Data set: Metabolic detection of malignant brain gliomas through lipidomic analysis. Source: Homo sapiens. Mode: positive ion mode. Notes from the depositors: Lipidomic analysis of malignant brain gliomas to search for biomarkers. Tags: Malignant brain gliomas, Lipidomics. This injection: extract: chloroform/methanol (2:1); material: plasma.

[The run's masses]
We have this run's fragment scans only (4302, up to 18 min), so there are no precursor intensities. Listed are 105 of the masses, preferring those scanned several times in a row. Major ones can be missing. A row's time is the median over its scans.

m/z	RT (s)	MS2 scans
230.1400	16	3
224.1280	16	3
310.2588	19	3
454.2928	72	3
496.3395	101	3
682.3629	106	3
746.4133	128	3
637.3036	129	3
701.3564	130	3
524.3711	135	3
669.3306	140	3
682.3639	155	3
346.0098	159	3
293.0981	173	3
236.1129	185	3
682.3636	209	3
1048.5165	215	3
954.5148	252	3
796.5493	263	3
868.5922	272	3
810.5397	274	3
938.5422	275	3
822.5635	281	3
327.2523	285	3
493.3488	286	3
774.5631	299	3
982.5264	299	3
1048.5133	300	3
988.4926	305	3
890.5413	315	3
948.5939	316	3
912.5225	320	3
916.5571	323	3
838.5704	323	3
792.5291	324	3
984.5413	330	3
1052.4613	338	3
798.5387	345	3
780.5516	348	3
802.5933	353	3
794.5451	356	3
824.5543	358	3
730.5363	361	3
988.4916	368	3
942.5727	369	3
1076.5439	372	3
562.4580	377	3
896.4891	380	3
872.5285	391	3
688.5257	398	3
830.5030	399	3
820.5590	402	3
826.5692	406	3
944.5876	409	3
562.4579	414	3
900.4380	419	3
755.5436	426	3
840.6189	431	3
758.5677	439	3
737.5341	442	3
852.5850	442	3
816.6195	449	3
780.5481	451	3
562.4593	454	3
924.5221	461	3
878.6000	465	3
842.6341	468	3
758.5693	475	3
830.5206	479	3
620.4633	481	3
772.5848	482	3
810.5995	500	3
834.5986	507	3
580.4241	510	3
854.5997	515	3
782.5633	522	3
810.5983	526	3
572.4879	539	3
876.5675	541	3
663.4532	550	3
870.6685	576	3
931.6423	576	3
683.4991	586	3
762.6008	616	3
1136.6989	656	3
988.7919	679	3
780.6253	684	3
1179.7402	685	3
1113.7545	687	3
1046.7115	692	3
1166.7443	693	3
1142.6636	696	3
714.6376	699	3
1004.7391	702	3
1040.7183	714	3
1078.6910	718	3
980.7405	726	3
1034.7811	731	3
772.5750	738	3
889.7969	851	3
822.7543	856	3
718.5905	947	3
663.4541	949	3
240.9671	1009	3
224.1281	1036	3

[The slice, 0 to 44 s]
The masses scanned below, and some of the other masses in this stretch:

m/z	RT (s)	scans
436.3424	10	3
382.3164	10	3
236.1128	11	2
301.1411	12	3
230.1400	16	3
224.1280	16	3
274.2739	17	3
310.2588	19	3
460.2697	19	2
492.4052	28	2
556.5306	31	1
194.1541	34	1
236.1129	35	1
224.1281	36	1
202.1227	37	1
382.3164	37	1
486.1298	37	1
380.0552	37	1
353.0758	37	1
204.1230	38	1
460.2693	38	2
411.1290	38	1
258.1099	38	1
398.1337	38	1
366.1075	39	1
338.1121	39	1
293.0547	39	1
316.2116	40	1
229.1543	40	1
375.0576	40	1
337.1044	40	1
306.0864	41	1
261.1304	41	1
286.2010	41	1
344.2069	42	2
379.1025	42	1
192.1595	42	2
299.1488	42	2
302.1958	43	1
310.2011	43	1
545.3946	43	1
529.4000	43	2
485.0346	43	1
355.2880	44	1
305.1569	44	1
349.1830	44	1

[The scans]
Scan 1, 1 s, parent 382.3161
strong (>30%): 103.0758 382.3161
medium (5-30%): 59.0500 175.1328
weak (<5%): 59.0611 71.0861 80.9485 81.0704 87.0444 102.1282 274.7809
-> By mass alone: 102.1282 C6H16N+, 87.0444 C4H7O2+, 59.0500 C3H7O+.

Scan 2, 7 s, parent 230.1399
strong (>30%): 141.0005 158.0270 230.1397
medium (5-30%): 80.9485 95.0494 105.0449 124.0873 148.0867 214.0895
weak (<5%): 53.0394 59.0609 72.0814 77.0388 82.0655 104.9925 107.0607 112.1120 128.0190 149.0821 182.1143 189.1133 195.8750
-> Ion formula probably C12H16N5+. The call may need more than this one scan. Much of the strong signal is not assigned to this ion.

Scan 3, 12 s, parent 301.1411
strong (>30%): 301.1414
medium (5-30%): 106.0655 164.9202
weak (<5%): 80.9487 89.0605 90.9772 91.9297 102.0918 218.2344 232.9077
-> By mass alone: 106.0655 C7H8N+, 89.0605 C4H9O2+. Often a marker: 89.0605 (polyethylene glycol unit); isomers are possible.

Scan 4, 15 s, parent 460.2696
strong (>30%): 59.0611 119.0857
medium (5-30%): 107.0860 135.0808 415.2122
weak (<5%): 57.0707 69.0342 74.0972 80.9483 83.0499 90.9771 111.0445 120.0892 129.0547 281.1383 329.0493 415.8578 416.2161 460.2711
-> Mass differences fit C2H7N to 415.2122. By mass alone: 119.0857 C9H11+, 107.0860 C8H11+, 59.0611 C2H7N2+. Tentative formulas, best first: C27H34N5O2+ 0.15. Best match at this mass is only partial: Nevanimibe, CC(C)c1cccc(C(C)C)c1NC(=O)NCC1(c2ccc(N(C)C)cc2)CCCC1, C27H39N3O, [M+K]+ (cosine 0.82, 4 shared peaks).

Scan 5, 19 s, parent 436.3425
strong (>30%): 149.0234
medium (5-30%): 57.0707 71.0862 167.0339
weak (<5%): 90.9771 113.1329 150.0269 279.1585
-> Ion C26H46NO4+, likely [M+NH4]+ of C26H42O4; structure open. Confidence 0.93. Class: Benzene and substituted derivatives.
Assigned peaks:
- 279.1585 C16H23O4+
- 167.0339 C8H7O4+
- 149.0234 C8H5O3+
- 71.0862 C5H11+
- 57.0707 C4H9+
Candidates for C26H42O4 [M+NH4]+, with the chance of each:
- Dinonyl phthalate, CCCCCCCCCOC(=O)c1ccccc1C(=O)OCCCCCCCCC, p=11%
- Octyl decyl phthalate, CCCCCCCCCCOC(=O)c1ccccc1C(=O)OCCCCCCCC, p=5%
- 1-O-heptyl 2-O-undecyl benzene-1,2-dicarboxylate, CCCCCCCCCCCOC(=O)c1ccccc1C(=O)OCCCCCCC, p=4%
- bis(2-ethylheptyl) benzene-1,2-dicarboxylate, CCCCCC(CC)COC(=O)c1ccccc1C(=O)OCC(CC)CCCCC, p=3%
- not listed, p=77%

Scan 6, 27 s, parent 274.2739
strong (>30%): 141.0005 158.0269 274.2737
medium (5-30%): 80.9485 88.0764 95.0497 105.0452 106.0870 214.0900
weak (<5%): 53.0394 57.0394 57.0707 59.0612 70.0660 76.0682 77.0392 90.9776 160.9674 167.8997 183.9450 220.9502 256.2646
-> The ion is C16H36NO2+.

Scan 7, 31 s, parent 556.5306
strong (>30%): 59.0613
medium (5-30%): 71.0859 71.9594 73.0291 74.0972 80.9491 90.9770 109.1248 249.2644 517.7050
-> By mass alone: 74.0972 C4H12N+, 73.0291 C3H5O2+, 71.0859 C5H11+, 59.0613 C2H7N2+.

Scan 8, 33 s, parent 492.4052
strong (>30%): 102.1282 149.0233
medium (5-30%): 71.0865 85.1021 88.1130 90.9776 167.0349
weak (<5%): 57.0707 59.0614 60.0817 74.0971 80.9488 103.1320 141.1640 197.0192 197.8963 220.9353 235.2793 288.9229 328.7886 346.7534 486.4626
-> Ion formula probably C30H54NO4+. Confidence 0.81.
Assigned peaks:
- 167.0349 C8H7O4+
- 149.0233 C8H5O3+
- 85.1021 C6H13+
- 71.0865 C5H11+

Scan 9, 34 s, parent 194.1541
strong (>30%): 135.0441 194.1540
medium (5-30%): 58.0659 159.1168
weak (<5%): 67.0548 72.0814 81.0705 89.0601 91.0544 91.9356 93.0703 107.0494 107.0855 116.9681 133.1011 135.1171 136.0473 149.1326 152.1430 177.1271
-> Ion C12H20NO+, likely [M+H]+ of C12H19NO; structure open.

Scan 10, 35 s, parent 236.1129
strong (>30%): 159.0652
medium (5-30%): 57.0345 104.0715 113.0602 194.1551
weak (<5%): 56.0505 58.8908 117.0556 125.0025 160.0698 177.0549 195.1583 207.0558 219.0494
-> Likely triacetin, CC(=O)OCC(COC(C)=O)OC(C)=O or a close isomer (C9H14O6, [M+NH4]+). Confidence 0.84.
Assigned peaks:
- 159.0652 C7H11O4+ (loss of C2H7NO2)
- 113.0602 C6H9O2+
- 57.0345 C3H5O+
Candidates for C9H14O6 [M+NH4]+, with the chance of each:
- triacetin, CC(=O)OCC(COC(C)=O)OC(C)=O, p=42%
- 1,1-diacetyloxypropan-2-yl acetate, CC(=O)OC(C)C(OC(C)=O)OC(C)=O, p=4%
- not listed, p=54%

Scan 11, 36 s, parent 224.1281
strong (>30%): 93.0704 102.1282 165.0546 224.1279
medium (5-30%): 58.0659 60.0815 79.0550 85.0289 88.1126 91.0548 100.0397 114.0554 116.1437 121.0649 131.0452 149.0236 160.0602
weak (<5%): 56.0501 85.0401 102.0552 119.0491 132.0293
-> The ion is C12H18NO3+. Confidence 1.00.
Assigned peaks:
- 224.1279 C12H18NO3+ (precursor)
- 165.0546 C9H9O3+ (loss of C3H9N)
- 121.0649 C8H9O+
- 114.0554 C5H8NO2+
- 100.0397 C4H6NO2+
- 93.0704 C7H9+
- 91.0548 C7H7+
- 88.1126 C5H14N+
- 85.0289 C4H5O2+
- 79.0550 C6H7+
- 60.0815 C3H10N+
- 58.0659 C3H8N+

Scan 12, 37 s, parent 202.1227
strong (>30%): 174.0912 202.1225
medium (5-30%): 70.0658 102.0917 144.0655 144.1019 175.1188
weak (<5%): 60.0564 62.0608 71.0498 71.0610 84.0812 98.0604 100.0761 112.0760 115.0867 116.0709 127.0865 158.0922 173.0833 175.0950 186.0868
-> Ion C13H16NO+, likely [M+H]+ of C13H15NO; structure open. A better scan would help confirm this. Confidence 0.77.
Assigned peaks:
- 202.1225 C13H16NO+ (precursor)
- 174.0912 C11H12NO+ (loss of C2H4)
- 112.0760 C6H10NO+ (loss of C7H6)
- 102.0917 C5H12NO+
- 100.0761 C5H10NO+
- 98.0604 C5H8NO+
- 70.0658 C4H8N+
- 62.0608 C2H8NO+
Candidates for C13H15NO [M+H]+, with the chance of each:
- 6-ethoxy-2,4-dimethylquinoline, CCOc1ccc2nc(C)cc(C)c2c1, p=24%
- not listed, p=76%

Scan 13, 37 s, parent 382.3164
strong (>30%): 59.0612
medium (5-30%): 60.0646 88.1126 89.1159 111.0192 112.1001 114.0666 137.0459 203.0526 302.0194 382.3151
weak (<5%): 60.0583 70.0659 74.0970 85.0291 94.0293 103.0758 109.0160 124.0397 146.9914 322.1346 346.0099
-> By mass alone: 88.1126 C5H14N+, 59.0612 C2H7N2+.

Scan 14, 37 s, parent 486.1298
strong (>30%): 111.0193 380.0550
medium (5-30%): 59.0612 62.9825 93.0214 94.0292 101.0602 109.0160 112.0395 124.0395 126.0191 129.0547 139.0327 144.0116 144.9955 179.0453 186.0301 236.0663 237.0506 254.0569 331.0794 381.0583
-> By mass alone: 126.0191 C5H4NO3+, 112.0395 C5H6NO2+, 59.0612 C2H7N2+.

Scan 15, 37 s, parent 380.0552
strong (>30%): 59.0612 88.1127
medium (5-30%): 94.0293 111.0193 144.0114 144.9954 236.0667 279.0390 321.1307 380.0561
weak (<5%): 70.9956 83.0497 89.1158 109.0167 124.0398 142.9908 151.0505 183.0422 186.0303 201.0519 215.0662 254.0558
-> Tentative formulas, best first: C16H15FN3O3S2+ 0.83; C15H14N3O7S+ 0.11. The first would be C16H14FN3O3S2 as [M+H]+. Under C16H15FN3O3S2+: assigned ions: 279.0390 C16H8FN2S+, 236.0667 C11H11FN3S+, 144.9954 C5H5O3S+, 144.0114 C5H6NO2S+, 59.0612 C2H7N2+.

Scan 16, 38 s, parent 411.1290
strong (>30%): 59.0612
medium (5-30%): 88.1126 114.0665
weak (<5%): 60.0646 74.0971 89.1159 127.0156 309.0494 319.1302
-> By mass alone: 88.1126 C5H14N+, 59.0612 C2H7N2+. Tentative formulas, best first: C20H19N4O6+ 0.17.

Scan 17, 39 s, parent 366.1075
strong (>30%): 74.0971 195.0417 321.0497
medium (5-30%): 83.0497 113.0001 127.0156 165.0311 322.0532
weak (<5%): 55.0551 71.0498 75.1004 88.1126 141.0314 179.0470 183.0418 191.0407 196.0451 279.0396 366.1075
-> Mass differences fit C2H7N to 321.0497. By mass alone: 74.0971 C4H12N+. Tentative formulas, best first: C15H22NNaO6P+ 0.38.

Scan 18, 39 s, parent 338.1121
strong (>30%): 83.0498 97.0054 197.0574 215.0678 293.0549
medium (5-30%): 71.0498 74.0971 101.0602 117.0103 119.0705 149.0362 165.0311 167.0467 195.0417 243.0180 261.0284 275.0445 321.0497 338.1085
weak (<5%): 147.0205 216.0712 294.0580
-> Mass differences fit C2H7N to 293.0549. By mass alone: 119.0705 C5H11O3+, 74.0971 C4H12N+, 71.0498 C4H7O+. Tentative formulas, best first: C14H22NNaO5P+ 0.09.

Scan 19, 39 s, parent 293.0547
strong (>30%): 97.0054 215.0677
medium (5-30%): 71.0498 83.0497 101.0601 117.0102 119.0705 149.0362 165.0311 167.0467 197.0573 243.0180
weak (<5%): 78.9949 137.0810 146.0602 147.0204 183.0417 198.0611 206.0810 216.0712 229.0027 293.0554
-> Ion C7H19O8P2+, likely [M+H]+ of C7H18O8P2; structure open. A better scan would help confirm this. Confidence 0.88.
Assigned peaks:
- 293.0554 C7H19O8P2+ (precursor)
- 243.0180 C6H13O6P2+
- 197.0573 C6H14O5P+ (loss of CH5O3P)
- 167.0467 C5H12O4P+
- 165.0311 C5H10O4P+
- 149.0362 C5H10O3P+
- 119.0705 C5H11O3+
- 101.0601 C5H9O2+
- 97.0054 CH6O3P+
- 83.0497 C5H7O+
- 71.0498 C4H7O+
Candidates for C7H18O8P2 [M+H]+, with the chance of each:
- CP(=O)(O)OCC(CO)(CO)COP(C)(=O)O, p=37%
- not listed, p=63%

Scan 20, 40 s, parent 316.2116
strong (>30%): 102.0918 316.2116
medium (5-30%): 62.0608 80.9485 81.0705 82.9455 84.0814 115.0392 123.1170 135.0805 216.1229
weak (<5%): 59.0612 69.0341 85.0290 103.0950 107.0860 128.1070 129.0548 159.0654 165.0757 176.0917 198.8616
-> Ion C16H30NO5+, likely [M+H]+ of C16H29NO5; structure open. Confidence 0.85.
Assigned peaks:
- 316.2116 C16H30NO5+ (precursor)
- 216.1229 C10H18NO4+
- 159.0654 C7H11O4+
- 135.0805 C9H11O+
- 128.1070 C7H14NO+
- 123.1170 C9H15+
- 115.0392 C5H7O3+
- 102.0918 C5H12NO+
- 84.0814 C5H10N+
- 81.0705 C6H9+
- 69.0341 C4H5O+
- 62.0608 C2H8NO+
Candidates for C16H29NO5 [M+H]+, with the chance of each:
- COC(=O)CCC(=O)OCCN1C(C)(C)CC(O)CC1(C)C, p=11%
- CC1(C)CC(OC(=O)CCCC(=O)O)CC(C)(C)N1CCO (in silico), p=3%
- COC(=O)CCC(=O)OC1CC(C)(C)N(CCO)C(C)(C)C1 (in silico), p=3%
- not listed, p=83%

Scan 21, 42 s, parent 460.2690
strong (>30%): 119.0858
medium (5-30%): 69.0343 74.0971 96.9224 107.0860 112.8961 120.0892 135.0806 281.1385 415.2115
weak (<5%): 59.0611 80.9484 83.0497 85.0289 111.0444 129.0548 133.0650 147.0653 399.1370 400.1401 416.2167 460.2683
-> Mass differences fit C2H7N to 415.2115. By mass alone: 119.0858 C9H11+, 107.0860 C8H11+, 74.0971 C4H12N+, 69.0343 C4H5O+. Tentative formulas, best first: C26H38NO6+ 0.26. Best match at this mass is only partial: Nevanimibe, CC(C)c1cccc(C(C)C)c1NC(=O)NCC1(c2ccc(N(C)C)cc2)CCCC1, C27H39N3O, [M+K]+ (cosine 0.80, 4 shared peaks).

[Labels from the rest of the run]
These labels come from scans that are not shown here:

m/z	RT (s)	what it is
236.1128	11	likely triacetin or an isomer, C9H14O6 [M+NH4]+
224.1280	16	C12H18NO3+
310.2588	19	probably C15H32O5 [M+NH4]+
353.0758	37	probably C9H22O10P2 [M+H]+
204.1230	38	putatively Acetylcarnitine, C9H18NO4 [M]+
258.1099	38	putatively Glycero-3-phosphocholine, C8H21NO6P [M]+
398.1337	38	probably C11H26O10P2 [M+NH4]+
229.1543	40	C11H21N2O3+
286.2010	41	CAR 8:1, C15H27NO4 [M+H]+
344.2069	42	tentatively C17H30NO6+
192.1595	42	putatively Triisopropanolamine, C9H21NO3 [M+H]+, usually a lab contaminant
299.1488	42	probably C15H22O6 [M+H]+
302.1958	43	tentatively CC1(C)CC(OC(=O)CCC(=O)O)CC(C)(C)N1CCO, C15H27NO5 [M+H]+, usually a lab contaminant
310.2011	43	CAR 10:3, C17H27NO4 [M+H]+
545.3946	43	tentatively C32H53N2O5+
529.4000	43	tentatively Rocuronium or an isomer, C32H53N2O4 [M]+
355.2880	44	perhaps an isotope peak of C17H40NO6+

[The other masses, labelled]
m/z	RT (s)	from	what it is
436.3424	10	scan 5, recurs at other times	probably C26H42O4 [M+NH4]+ (perhaps background, or a peak's tail)
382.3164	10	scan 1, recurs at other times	not assigned (perhaps background, or a peak's tail)
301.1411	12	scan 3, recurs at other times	not assigned (perhaps background, or a peak's tail)
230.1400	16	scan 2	tentatively C12H16N5+ (the spectrum may be mixed)
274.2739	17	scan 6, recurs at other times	probably C16H36NO2+ (perhaps background, or a peak's tail)
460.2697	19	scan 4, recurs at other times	not assigned (perhaps background, or a peak's tail)
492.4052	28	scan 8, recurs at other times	tentatively C30H54NO4+ (perhaps background, or a peak's tail)
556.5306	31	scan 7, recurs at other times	not assigned (perhaps background, or a peak's tail)
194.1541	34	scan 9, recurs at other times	probably C12H19NO [M+H]+ (perhaps background, or a peak's tail)
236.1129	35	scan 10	likely triacetin or an isomer, C9H14O6 [M+NH4]+
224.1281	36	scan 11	C12H18NO3+
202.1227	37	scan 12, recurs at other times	probably C13H15NO [M+H]+ (perhaps background, or a peak's tail)
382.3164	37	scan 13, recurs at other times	not assigned (perhaps background, or a peak's tail)
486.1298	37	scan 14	not assigned
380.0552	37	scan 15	not assigned
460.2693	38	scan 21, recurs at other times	not assigned (perhaps background, or a peak's tail)
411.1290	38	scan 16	not assigned
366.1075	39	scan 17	not assigned
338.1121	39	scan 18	not assigned
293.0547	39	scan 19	probably C7H18O8P2 [M+H]+
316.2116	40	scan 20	probably C16H29NO5 [M+H]+
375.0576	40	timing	probably [M+Na]+ of the molecule that gives 353.0758 (C9H22O10P2)
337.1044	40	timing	probably [M+K]+ of the molecule that gives 299.1488 (C15H22O6)
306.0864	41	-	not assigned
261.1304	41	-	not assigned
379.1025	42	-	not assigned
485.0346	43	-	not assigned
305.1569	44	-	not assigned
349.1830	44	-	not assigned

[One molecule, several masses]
- At 37 s, 2 masses probably come from one molecule, C9H22O10P2: 353.0758 [M+H]+ and 375.0576 [M+Na]+.
- At 42 s, 2 masses probably come from one molecule, C15H22O6: 299.1488 [M+H]+ and 337.1044 [M+K]+.